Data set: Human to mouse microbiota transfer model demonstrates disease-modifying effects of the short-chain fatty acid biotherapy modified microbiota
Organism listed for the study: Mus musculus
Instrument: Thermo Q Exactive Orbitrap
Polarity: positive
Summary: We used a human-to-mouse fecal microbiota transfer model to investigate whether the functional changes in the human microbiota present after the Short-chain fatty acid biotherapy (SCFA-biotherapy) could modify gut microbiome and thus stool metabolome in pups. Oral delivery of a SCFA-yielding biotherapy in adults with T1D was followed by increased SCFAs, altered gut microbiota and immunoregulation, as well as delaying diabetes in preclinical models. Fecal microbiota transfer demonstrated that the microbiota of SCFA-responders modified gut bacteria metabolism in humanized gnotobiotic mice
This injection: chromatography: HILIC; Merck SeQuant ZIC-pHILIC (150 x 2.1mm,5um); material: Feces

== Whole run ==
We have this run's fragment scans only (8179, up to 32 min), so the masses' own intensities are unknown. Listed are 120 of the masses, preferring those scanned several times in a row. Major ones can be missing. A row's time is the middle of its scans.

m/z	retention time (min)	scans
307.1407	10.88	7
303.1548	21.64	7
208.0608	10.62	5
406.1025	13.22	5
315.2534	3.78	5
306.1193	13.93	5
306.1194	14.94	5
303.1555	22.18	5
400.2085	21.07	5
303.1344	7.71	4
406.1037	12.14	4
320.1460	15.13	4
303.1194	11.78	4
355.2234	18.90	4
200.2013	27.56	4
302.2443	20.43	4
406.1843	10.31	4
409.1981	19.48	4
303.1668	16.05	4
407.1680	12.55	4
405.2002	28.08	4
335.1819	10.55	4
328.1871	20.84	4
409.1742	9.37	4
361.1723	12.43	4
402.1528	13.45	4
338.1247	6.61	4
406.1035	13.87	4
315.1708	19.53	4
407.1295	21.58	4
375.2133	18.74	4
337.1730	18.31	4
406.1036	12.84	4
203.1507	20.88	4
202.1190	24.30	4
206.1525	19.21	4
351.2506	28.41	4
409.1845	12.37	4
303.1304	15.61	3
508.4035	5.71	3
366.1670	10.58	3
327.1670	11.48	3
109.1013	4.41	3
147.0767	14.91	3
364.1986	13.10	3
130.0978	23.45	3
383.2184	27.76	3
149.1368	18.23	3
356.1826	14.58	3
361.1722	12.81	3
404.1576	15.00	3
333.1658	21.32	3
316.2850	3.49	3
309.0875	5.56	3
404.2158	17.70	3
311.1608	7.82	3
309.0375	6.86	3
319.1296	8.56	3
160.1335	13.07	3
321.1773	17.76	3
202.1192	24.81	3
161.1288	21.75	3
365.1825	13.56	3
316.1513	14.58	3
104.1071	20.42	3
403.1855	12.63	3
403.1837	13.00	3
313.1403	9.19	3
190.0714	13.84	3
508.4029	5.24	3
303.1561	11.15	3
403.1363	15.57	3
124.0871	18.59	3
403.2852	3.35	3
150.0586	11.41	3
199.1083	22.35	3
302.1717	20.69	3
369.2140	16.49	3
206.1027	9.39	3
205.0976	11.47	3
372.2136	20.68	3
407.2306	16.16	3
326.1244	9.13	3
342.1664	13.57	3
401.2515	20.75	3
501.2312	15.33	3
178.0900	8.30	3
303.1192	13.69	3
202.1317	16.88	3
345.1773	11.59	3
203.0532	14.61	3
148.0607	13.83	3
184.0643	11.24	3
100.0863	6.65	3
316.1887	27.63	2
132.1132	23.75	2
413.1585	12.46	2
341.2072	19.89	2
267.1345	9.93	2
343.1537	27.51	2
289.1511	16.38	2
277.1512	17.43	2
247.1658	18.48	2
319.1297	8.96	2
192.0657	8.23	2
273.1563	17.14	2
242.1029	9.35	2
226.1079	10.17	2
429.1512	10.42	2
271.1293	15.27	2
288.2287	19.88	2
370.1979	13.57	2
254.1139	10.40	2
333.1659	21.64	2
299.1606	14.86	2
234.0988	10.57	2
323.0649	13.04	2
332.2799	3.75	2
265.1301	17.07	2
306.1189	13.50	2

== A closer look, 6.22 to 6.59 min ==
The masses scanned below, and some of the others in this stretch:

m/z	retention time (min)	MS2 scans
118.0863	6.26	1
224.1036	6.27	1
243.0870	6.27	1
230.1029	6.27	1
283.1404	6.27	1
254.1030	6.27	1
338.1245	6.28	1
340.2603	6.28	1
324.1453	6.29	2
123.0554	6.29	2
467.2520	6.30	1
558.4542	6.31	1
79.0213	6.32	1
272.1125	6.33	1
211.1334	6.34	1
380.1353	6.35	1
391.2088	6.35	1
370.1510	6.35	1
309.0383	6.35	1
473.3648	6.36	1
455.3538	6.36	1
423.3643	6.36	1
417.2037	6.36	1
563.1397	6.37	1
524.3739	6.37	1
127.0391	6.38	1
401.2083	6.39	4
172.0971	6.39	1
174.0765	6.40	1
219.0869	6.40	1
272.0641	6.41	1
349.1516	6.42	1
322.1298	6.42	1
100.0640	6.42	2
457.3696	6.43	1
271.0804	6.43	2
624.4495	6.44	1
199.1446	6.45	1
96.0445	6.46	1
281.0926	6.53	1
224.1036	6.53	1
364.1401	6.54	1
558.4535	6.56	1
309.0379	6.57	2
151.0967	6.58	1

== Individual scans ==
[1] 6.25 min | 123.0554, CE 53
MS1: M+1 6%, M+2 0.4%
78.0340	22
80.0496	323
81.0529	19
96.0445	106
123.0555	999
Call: C6H6N2O, seen as [M+H]+. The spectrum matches Nicotinamide, NC(=O)c1cccnc1 (MSI level 2). Class: Organoheterocyclic compounds > Pyridines and derivatives.
Annotated peaks: 78.0340 C5H4N+ (CH3NO lost) | 80.0496 C5H6N+ (HNCO lost) | 96.0445 C5H6NO+ (HCN lost) | 123.0555 C6H7N2O+ (precursor)

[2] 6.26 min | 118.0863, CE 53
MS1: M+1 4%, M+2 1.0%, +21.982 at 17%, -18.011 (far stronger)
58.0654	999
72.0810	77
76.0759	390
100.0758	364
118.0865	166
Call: The ion is C5H12NO2+. Estimated probability 1.00. Class: Carboxylic acids and derivatives.
Annotated peaks: 58.0654 C3H8N+ (C2H4O2 lost) | 72.0810 C4H10N+ (CH2O2 lost) | 76.0759 C3H10NO+ (C2H2O lost) | 100.0758 C5H10NO+ (H2O lost) | 118.0865 C5H12NO2+ (precursor)

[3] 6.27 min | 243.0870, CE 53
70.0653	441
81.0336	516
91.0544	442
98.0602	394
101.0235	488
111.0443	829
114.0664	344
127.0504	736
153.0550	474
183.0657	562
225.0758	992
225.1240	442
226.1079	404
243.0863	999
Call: Precursor loses H2O to 225.0758, C2H4O2 to 183.0657, C5H8O4 to 111.0443, C6H10O5 to 81.0336. Low-mass fragments fit 153.0550 C8H9O3+, 127.0504 C5H7N2O2+, 114.0664 C4H8N3O+, 111.0443 C6H7O2+, 101.0235 C4H5O3+, 98.0602 C5H8NO+, 91.0544 C7H7+, 81.0336 C5H5O+, 70.0653 C4H8N+. No formula scored well. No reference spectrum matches. The spectrum may be mixed.

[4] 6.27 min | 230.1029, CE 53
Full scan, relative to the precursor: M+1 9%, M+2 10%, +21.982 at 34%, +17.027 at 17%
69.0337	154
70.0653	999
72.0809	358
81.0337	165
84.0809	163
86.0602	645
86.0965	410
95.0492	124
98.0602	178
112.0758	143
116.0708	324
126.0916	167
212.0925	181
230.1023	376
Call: The ion is C10H16NO5+. Estimated probability 0.99.
Annotated peaks: 69.0337 C4H5O+ | 70.0653 C4H8N+ | 72.0809 C4H10N+ | 81.0337 C5H5O+ | 84.0809 C5H10N+ | 86.0602 C4H8NO+ | 86.0965 C5H12N+ | 95.0492 C6H7O+ | 98.0602 C5H8NO+ | 112.0758 C6H10NO+ | 116.0708 C5H10NO2+ | 126.0916 C7H12NO+ | 212.0925 C10H14NO4+ (H2O lost) | 230.1023 C10H16NO5+ (precursor)

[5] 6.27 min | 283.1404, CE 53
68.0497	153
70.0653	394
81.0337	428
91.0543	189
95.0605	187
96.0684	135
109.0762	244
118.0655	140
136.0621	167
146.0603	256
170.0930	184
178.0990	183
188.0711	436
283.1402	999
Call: Best ion formula, uncertain: C12H19N4O4+. The call may need more than this one scan. Estimated probability 0.69. The spectrum may be mixed.
Candidates for C12H18N4O4 [M+H]+, with the chance of each: CC(=O)NC(CCCNc1nc(C)cc(=O)[nH]1)C(=O)O (in silico), p=0.11 | none of these, p=0.89
Annotated peaks: 68.0497 C4H6N+ | 70.0653 C4H8N+ | 81.0337 C5H5O+ | 91.0543 C7H7+ | 95.0605 C5H7N2+ | 109.0762 C6H9N2+ | 118.0655 C8H8N+ | 146.0603 C9H8NO+ | 170.0930 C7H12N3O2+ | 188.0711 C11H10NO2+ | 283.1402 C12H19N4O4+ (precursor)

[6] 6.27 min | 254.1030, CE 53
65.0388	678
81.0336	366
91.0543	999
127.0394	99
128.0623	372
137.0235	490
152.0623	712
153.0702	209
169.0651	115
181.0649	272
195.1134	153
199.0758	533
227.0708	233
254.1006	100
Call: Best ion formula, uncertain: C12H16NO5+. The call may need more than this one scan. Estimated probability 0.69. The spectrum may be mixed.
Annotated peaks: 65.0388 C5H5+ | 81.0336 C5H5O+ | 91.0543 C7H7+ | 127.0394 C6H7O3+ | 128.0623 C10H8+• | 137.0235 C7H5O3+ | 254.1006 C12H16NO5+ (precursor)

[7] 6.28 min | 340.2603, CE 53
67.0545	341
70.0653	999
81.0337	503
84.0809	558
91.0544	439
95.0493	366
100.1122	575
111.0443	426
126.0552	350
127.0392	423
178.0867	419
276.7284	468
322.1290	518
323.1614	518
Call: Low-mass fragments fit 127.0392 C6H7O3+, 126.0552 C6H8NO2+, 111.0443 C6H7O2+, 100.1122 C6H14N+, 95.0493 C6H7O+, 91.0544 C7H7+, 84.0809 C5H10N+, 81.0337 C5H5O+, 70.0653 C4H8N+, 67.0545 C5H7+. Candidate ion formulas, none certain: C18H34N3O3+ 0.44. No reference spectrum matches. The spectrum may be mixed.

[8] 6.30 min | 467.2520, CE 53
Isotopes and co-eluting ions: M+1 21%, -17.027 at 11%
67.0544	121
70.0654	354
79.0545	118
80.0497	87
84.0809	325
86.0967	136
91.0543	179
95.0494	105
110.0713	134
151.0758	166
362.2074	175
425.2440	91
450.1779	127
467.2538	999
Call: Low-mass fragments fit 151.0758 C9H11O2+, 110.0713 C5H8N3+, 95.0494 C6H7O+, 91.0543 C7H7+, 86.0967 C5H12N+, 84.0809 C5H10N+, 80.0497 C5H6N+, 79.0545 C6H7+, 70.0654 C4H8N+, 67.0544 C5H7+. Candidate ion formulas, none certain: C23H31N8O3+ 0.18. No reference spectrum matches.

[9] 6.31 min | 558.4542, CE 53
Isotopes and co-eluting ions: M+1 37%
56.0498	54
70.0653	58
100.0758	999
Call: Low-mass fragments fit 100.0758 C5H10NO+, 70.0653 C4H8N+, 56.0498 C3H6N+. Candidate ion formulas, none certain: C35H60NO4+ 0.24. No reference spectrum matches.

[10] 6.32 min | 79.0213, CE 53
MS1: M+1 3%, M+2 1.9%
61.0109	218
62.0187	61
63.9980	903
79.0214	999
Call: Likely Dimethyl sulfoxide, C[S+](C)[O-] or a close isomer (C2H6OS, [M+H]+). Estimated probability 0.78.
Candidates for C2H6OS [M+H]+, with the chance of each: Dimethyl sulfoxide, C[S+](C)[O-], p=0.39 | none of these, p=0.61
Annotated peaks: 61.0109 C2H5S+ (H2O lost) | 79.0214 C2H7OS+ (precursor)

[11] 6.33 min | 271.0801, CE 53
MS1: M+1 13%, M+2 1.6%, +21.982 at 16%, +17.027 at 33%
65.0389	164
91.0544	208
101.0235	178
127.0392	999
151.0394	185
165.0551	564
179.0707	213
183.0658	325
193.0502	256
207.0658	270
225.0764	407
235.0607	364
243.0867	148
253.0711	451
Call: Low-mass fragments fit 127.0392 C6H7O3+, 101.0235 C4H5O3+, 91.0544 C7H7+, 65.0389 C5H5+. No formula scored well. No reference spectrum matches.

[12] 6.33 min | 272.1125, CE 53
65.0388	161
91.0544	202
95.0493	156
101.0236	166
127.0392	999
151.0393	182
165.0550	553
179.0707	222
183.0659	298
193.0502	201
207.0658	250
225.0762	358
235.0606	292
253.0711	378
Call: Candidate ion formulas, none certain: C12H18NO6+ 0.61. Under C12H18NO6+: peaks explained: 225.0762 C11H13O5+, 207.0658 C11H11O4+, 193.0502 C10H9O4+, 183.0659 C9H11O4+, 179.0707 C10H11O3+, 165.0550 C9H9O3+, 151.0393 C8H7O3+, 127.0392 C6H7O3+, 101.0236 C4H5O3+, 95.0493 C6H7O+, 91.0544 C7H7+, 65.0388 C5H5+. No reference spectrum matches. The spectrum may be mixed.

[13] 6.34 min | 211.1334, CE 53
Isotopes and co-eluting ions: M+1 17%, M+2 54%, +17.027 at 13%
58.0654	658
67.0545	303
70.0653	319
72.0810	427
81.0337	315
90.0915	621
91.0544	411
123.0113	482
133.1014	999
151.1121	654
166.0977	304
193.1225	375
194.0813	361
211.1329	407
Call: Precursor loses H2O to 193.1225, C2H4O2 to 151.1121. Low-mass fragments fit 166.0977 C8H12N3O+, 151.1121 C10H15O+, 133.1014 C10H13+, 91.0544 C7H7+, 90.0915 C4H12NO+, 81.0337 C5H5O+, 72.0810 C4H10N+, 67.0545 C5H7+, 58.0654 C3H8N+. No formula scored well. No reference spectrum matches.

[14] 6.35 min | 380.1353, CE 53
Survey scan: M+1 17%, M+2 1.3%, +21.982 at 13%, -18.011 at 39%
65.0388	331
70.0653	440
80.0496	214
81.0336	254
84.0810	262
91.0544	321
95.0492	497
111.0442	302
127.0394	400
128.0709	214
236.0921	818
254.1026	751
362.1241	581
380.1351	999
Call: Best ion formula, uncertain: C18H22NO8+. Estimated probability 0.50.
Annotated peaks: 65.0388 C5H5+ | 70.0653 C4H8N+ | 80.0496 C5H6N+ | 81.0336 C5H5O+ | 84.0810 C5H10N+ | 91.0544 C7H7+ | 95.0492 C6H7O+ | 111.0442 C6H7O2+ | 127.0394 C6H7O3+ | 128.0709 C6H10NO2+ | 236.0921 C12H14NO4+ | 254.1026 C12H16NO5+ | 362.1241 C18H20NO7+ (H2O lost) | 380.1351 C18H22NO8+ (precursor)

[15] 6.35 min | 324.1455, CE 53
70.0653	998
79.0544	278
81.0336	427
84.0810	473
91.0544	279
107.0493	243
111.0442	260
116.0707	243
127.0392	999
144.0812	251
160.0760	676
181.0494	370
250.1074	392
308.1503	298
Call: Best ion formula, uncertain: C16H22NO6+. This ion alone may not settle the call. Estimated probability 0.70. The spectrum may be mixed.
Annotated peaks: 70.0653 C4H8N+ | 79.0544 C6H7+ | 81.0336 C5H5O+ | 84.0810 C5H10N+ | 91.0544 C7H7+ | 107.0493 C7H7O+ | 111.0442 C6H7O2+ | 116.0707 C5H10NO2+ | 127.0392 C6H7O3+ | 144.0812 C10H10N+ | 160.0760 C10H10NO+ | 181.0494 C9H9O4+ | 250.1074 C13H16NO4+ (C3H6O2 lost)

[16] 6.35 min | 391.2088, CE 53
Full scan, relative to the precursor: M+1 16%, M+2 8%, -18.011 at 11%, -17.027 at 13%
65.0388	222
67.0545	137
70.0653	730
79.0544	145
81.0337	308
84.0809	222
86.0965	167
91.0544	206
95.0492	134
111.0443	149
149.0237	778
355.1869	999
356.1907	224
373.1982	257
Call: Best ion formula, uncertain: C17H31N2O8+. The call may need more than this one scan. Estimated probability 0.64.
Annotated peaks: 65.0388 C5H5+ | 67.0545 C5H7+ | 70.0653 C4H8N+ | 79.0544 C6H7+ | 81.0337 C5H5O+ | 84.0809 C5H10N+ | 86.0965 C5H12N+ | 91.0544 C7H7+ | 95.0492 C6H7O+ | 111.0443 C6H7O2+ | 149.0237 C8H5O3+ | 355.1869 C17H27N2O6+ (2 H2O lost) | 373.1982 C17H29N2O7+ (H2O lost)

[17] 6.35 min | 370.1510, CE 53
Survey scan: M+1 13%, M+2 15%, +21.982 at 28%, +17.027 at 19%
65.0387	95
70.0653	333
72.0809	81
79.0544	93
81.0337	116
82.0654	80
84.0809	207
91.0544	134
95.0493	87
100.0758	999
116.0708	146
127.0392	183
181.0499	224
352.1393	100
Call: Candidate ion formulas, none certain: C17H24NO8+ 0.83. Under C17H24NO8+: assigned ions: 352.1393 C17H22NO7+, 181.0499 C9H9O4+, 127.0392 C6H7O3+, 116.0708 C5H10NO2+, 100.0758 C5H10NO+, 95.0493 C6H7O+, 91.0544 C7H7+, 84.0809 C5H10N+, 82.0654 C5H8N+, 81.0337 C5H5O+, 79.0544 C6H7+, 72.0809 C4H10N+, 70.0653 C4H8N+, 65.0387 C5H5+. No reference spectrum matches.

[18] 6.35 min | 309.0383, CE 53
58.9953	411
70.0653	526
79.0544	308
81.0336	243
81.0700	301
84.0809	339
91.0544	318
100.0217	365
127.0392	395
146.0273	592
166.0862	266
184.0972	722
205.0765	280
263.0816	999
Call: Low-mass fragments fit 127.0392 C6H7O3+, 91.0544 C7H7+, 84.0809 C5H10N+, 81.0700 C6H9+, 81.0336 C5H5O+, 79.0544 C6H7+, 70.0653 C4H8N+. No formula scored well. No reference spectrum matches. The spectrum may be mixed.

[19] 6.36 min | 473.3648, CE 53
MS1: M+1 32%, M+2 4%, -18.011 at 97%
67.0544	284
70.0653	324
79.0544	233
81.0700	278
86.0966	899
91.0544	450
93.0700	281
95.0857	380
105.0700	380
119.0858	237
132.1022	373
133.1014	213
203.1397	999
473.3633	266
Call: Low-mass fragments fit 133.1014 C10H13+, 132.1022 C6H14NO2+, 119.0858 C9H11+, 105.0700 C8H9+, 95.0857 C7H11+, 93.0700 C7H9+, 91.0544 C7H7+, 86.0966 C5H12N+, 81.0700 C6H9+, 79.0544 C6H7+, 70.0653 C4H8N+, 67.0544 C5H7+. No formula scored well. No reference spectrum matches.

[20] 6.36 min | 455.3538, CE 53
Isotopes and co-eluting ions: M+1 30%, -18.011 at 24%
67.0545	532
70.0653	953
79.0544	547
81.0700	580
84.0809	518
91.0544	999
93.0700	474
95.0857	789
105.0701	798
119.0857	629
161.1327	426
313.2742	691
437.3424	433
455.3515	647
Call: Precursor loses H2O to 437.3424. Low-mass fragments fit 161.1327 C12H17+, 119.0857 C9H11+, 105.0701 C8H9+, 95.0857 C7H11+, 93.0700 C7H9+, 91.0544 C7H7+, 84.0809 C5H10N+, 81.0700 C6H9+, 79.0544 C6H7+, 70.0653 C4H8N+, 67.0545 C5H7+. No formula scored well. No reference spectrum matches.

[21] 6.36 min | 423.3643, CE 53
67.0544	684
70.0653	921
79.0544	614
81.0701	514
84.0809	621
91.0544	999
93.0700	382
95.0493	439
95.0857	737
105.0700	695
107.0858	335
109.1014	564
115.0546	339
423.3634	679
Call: Low-mass fragments fit 115.0546 C9H7+, 109.1014 C8H13+, 107.0858 C8H11+, 105.0700 C8H9+, 95.0857 C7H11+, 95.0493 C6H7O+, 93.0700 C7H9+, 91.0544 C7H7+, 84.0809 C5H10N+, 81.0701 C6H9+, 79.0544 C6H7+, 70.0653 C4H8N+, 67.0544 C5H7+. No formula scored well. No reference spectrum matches. The spectrum may be mixed.

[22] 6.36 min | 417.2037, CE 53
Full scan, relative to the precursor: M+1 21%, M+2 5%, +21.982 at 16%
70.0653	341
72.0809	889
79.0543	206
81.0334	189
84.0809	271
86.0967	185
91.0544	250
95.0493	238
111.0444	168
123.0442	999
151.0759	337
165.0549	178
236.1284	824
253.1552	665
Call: Low-mass fragments fit 151.0759 C9H11O2+, 123.0442 C7H7O2+, 111.0444 C6H7O2+, 95.0493 C6H7O+, 91.0544 C7H7+, 86.0967 C5H12N+, 84.0809 C5H10N+, 81.0334 C5H5O+, 79.0543 C6H7+, 72.0809 C4H10N+, 70.0653 C4H8N+. Candidate ion formulas, none certain: C22H29N2O6+ 0.18. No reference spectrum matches.

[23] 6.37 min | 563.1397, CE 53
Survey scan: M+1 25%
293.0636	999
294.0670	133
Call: Candidate ion formulas, none certain: C20H28N4O13P+ 0.14. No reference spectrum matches.

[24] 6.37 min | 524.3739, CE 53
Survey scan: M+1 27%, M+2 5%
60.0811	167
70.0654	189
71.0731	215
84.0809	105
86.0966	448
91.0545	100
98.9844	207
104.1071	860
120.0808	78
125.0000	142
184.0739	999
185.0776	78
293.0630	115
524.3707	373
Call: Lipid: LPC 18:0 (C26H54NO7P, [M+H]+).
Annotated peaks: 60.0811 C3H10N+ | 70.0654 C4H8N+ | 84.0809 C5H10N+ | 86.0966 C5H12N+ | 91.0545 C7H7+ | 98.9844 H4O4P+ | 104.1071 C5H14NO+ | 120.0808 C8H10N+ | 125.0000 C2H6O4P+ | 184.0739 C5H15NO4P+ | 524.3707 C26H55NO7P+ (precursor)

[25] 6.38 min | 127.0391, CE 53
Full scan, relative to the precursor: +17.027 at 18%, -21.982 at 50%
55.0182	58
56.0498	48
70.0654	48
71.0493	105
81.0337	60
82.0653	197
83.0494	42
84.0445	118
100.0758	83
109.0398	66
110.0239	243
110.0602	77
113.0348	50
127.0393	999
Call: Precursor loses CO2 to 83.0494, CH2O2 to 81.0337. Low-mass fragments fit 113.0348 C4H5N2O2+, 83.0494 C5H7O+, 81.0337 C5H5O+, 71.0493 C4H7O+, 55.0182 C3H3O+. No formula scored well. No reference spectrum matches.

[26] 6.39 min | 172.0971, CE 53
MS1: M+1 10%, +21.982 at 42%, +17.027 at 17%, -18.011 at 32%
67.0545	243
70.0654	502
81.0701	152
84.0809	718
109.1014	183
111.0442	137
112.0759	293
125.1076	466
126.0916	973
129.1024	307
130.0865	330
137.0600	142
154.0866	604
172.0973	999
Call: Likely formula C8H13NO3 ([M+H]+, ion C8H14NO3+). Estimated probability 0.84.
Annotated peaks: 67.0545 C5H7+ | 70.0654 C4H8N+ | 81.0701 C6H9+ (C2H5NO3 lost) | 84.0809 C5H10N+ (C3H4O3 lost) | 111.0442 C6H7O2+ (C2H7NO lost) | 112.0759 C6H10NO+ (C2H4O2 lost) | 126.0916 C7H12NO+ (CH2O2 lost) | 130.0865 C6H12NO2+ (C2H2O lost) | 137.0600 C8H9O2+ (H2O + NH3 lost) | 154.0866 C8H12NO2+ (H2O lost) | 172.0973 C8H14NO3+ (precursor)

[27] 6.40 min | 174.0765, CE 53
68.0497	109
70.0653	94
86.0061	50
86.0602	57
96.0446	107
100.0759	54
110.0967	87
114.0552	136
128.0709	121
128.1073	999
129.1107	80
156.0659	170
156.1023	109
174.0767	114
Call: Likely formula C7H11NO4 ([M+H]+, ion C7H12NO4+). Much of the strong signal is not assigned to this ion. The spectrum may be mixed.

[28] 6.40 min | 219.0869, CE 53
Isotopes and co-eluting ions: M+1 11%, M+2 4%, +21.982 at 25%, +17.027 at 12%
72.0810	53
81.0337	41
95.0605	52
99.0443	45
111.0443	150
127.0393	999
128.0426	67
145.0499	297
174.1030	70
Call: Likely formula C9H14O6 ([M+H]+, ion C9H15O6+). Estimated probability 0.75.
Annotated peaks: 81.0337 C5H5O+ | 99.0443 C5H7O2+ | 111.0443 C6H7O2+ | 127.0393 C6H7O3+ (C3H8O3 lost) | 145.0499 C6H9O4+ (C3H6O2 lost)

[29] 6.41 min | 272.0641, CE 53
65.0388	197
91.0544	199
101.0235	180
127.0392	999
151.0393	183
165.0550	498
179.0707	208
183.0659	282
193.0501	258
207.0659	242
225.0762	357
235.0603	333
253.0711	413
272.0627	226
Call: Low-mass fragments fit 127.0392 C6H7O3+, 101.0235 C4H5O3+, 91.0544 C7H7+, 65.0388 C5H5+. No formula scored well. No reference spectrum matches. The spectrum may be mixed.

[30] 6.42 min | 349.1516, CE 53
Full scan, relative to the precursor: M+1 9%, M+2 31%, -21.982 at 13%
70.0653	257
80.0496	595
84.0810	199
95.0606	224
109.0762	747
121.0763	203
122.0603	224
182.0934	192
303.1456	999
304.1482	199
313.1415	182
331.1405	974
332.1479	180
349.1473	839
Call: Precursor loses H2O to 331.1405, CH2O2 to 303.1456. Candidate ion formulas, none certain: C16H21N4O5+ 0.78. If right, neutral C16H20N4O5, [M+H]+. Under C16H21N4O5+: fragment formulas: 331.1405 C16H19N4O4+, 303.1456 C15H19N4O3+, 182.0934 C8H12N3O2+, 122.0603 C7H8NO+, 121.0763 C7H9N2+, 109.0762 C6H9N2+, 95.0606 C5H7N2+, 84.0810 C5H10N+, 80.0496 C5H6N+, 70.0653 C4H8N+. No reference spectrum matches.

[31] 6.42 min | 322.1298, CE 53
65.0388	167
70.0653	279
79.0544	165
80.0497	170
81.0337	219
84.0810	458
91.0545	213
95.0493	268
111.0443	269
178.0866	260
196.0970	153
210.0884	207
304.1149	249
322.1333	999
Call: Candidate ion formulas, none certain: C16H20NO6+ 0.68; C8H26N3O6P2+ 0.12. If right, neutral C16H19NO6, [M+H]+. Under C16H20NO6+: peaks explained: 196.0970 C10H14NO3+, 178.0866 C10H12NO2+, 111.0443 C6H7O2+, 95.0493 C6H7O+, 91.0545 C7H7+, 84.0810 C5H10N+, 81.0337 C5H5O+, 80.0497 C5H6N+, 79.0544 C6H7+, 70.0653 C4H8N+, 65.0388 C5H5+. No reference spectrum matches. The spectrum may be mixed.

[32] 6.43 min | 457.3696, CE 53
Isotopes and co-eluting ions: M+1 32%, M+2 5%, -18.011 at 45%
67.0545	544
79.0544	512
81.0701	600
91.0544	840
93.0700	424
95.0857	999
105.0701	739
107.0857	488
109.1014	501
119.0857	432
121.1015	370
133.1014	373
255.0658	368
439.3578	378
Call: Precursor loses H2O to 439.3578. Low-mass fragments fit 133.1014 C10H13+, 121.1015 C9H13+, 119.0857 C9H11+, 109.1014 C8H13+, 107.0857 C8H11+, 105.0701 C8H9+, 95.0857 C7H11+, 93.0700 C7H9+, 91.0544 C7H7+, 81.0701 C6H9+, 79.0544 C6H7+, 67.0545 C5H7+. No formula scored well. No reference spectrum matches.

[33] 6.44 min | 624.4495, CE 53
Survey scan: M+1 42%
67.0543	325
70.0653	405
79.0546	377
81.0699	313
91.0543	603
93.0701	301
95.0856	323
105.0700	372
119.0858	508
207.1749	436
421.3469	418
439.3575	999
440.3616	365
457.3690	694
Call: Best ion formula, uncertain: C35H62NO8+. Estimated probability 0.68.
Annotated peaks: 67.0543 C5H7+ | 79.0546 C6H7+ | 81.0699 C6H9+ | 91.0543 C7H7+ | 93.0701 C7H9+ | 95.0856 C7H11+ | 105.0700 C8H9+ | 119.0858 C9H11+ | 207.1749 C14H23O+ | 457.3690 C30H49O3+

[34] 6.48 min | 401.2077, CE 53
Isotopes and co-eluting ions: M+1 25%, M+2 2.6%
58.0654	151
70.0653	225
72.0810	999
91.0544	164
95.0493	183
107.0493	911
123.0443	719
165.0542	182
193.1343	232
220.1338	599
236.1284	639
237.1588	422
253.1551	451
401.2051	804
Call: Candidate ion formulas, none certain: C22H29N2O5+ 0.57. If right, neutral C22H28N2O5, [M+H]+. Under C22H29N2O5+: fragment formulas: 253.1551 C13H21N2O3+, 236.1284 C13H18NO3+, 220.1338 C13H18NO2+, 193.1343 C11H17N2O+, 165.0542 C9H9O3+, 123.0443 C7H7O2+, 107.0493 C7H7O+, 95.0493 C6H7O+, 91.0544 C7H7+, 72.0810 C4H10N+, 70.0653 C4H8N+, 58.0654 C3H8N+. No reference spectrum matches.

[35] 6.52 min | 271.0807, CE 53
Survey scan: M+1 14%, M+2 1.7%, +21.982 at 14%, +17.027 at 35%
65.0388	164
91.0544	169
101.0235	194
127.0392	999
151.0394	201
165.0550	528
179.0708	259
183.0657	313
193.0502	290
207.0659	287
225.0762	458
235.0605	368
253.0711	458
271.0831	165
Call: Likely formula C12H14O7 ([M+H]+, ion C12H15O7+). Estimated probability 0.73.
Annotated peaks: 65.0388 C5H5+ | 91.0544 C7H7+ | 101.0235 C4H5O3+ | 127.0392 C6H7O3+ | 151.0394 C8H7O3+ | 165.0550 C9H9O3+ | 179.0708 C10H11O3+ (C2H4O4 lost) | 183.0657 C9H11O4+ (C3H4O3 lost) | 193.0502 C10H9O4+ (C2H6O3 lost) | 207.0659 C11H11O4+ (CH2O2 + H2O lost) | 225.0762 C11H13O5+ (CH2O2 lost) | 235.0605 C12H11O5+ (2 H2O lost) | 253.0711 C12H13O6+ (H2O lost) | 271.0831 C12H15O7+ (precursor)

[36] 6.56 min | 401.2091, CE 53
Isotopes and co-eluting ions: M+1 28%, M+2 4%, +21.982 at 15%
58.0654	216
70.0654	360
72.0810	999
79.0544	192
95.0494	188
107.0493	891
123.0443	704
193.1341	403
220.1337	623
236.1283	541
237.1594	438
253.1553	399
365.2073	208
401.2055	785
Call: Likely formula C22H28N2O5 ([M+H]+, ion C22H29N2O5+). Estimated probability 0.93. Class: Phenols.
Candidates for C22H28N2O5 [M+H]+, with the chance of each: O=C(CCc1ccc(O)cc1)NCCCCNC(=O)CCc1ccc(O)c(O)c1 (in silico), p=0.22 | none of these, p=0.78
Annotated peaks: 58.0654 C3H8N+ | 70.0654 C4H8N+ | 72.0810 C4H10N+ | 79.0544 C6H7+ | 95.0494 C6H7O+ | 107.0493 C7H7O+ | 123.0443 C7H7O2+ | 193.1341 C11H17N2O+ | 220.1337 C13H18NO2+ | 236.1283 C13H18NO3+ | 237.1594 C13H21N2O2+ | 253.1553 C13H21N2O3+ | 401.2055 C22H29N2O5+ (precursor)

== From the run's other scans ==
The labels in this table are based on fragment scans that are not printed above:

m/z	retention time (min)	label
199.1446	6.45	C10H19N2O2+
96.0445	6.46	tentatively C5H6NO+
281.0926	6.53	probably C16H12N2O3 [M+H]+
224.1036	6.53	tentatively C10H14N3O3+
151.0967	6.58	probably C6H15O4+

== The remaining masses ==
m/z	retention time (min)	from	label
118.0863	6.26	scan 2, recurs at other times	C5H12NO2+ (perhaps background, or a peak's tail)
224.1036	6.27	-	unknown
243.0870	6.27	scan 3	unknown
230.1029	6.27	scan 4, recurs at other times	C10H16NO5+ (perhaps background, or a peak's tail)
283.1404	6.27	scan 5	tentatively C12H19N4O4+ (the spectrum may be mixed)
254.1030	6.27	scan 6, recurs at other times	tentatively C12H16NO5+ (the spectrum may be mixed) (perhaps background, or a peak's tail)
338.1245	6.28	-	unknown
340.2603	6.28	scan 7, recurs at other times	unknown (perhaps background, or a peak's tail)
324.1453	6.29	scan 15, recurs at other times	tentatively C16H22NO6+ (the spectrum may be mixed) (perhaps background, or a peak's tail)
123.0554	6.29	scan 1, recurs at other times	putatively Nicotinamide, C6H6N2O [M+H]+ (perhaps background, or a peak's tail)
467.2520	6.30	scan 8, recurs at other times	unknown (perhaps background, or a peak's tail)
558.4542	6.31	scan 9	unknown
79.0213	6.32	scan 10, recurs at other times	likely Dimethyl sulfoxide or an isomer, C2H6OS [M+H]+, usually a lab contaminant (perhaps background, or a peak's tail)
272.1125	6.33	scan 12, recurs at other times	unknown (perhaps background, or a peak's tail)
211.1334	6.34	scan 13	unknown
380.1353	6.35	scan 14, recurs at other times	tentatively C18H22NO8+ (perhaps background, or a peak's tail)
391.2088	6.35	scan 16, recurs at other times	tentatively C17H31N2O8+ (perhaps background, or a peak's tail)
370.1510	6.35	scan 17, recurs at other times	unknown (perhaps background, or a peak's tail)
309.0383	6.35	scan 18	unknown
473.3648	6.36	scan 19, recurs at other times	unknown (perhaps background, or a peak's tail)
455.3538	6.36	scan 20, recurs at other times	unknown (perhaps background, or a peak's tail)
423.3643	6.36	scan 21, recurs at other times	unknown (perhaps background, or a peak's tail)
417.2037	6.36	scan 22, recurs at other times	unknown (perhaps background, or a peak's tail)
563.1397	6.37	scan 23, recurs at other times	unknown (perhaps background, or a peak's tail)
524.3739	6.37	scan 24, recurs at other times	LPC 18:0, C26H54NO7P [M+H]+ (perhaps background, or a peak's tail)
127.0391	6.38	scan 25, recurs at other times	unknown (perhaps background, or a peak's tail)
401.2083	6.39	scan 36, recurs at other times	probably C22H28N2O5 [M+H]+ (perhaps background, or a peak's tail)
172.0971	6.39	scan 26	probably C8H13NO3 [M+H]+
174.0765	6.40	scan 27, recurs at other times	probably C7H11NO4 [M+H]+ (the spectrum may be mixed) (perhaps background, or a peak's tail)
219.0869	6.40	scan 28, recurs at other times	probably C9H14O6 [M+H]+ (perhaps background, or a peak's tail)
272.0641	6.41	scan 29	unknown
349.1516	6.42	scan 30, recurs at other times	unknown (perhaps background, or a peak's tail)
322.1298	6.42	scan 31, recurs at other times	unknown (perhaps background, or a peak's tail)
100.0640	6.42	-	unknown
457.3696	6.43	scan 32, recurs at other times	unknown (perhaps background, or a peak's tail)
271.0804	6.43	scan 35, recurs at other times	probably C12H14O7 [M+H]+ (perhaps background, or a peak's tail)
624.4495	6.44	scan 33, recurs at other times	tentatively C35H62NO8+ (perhaps background, or a peak's tail)
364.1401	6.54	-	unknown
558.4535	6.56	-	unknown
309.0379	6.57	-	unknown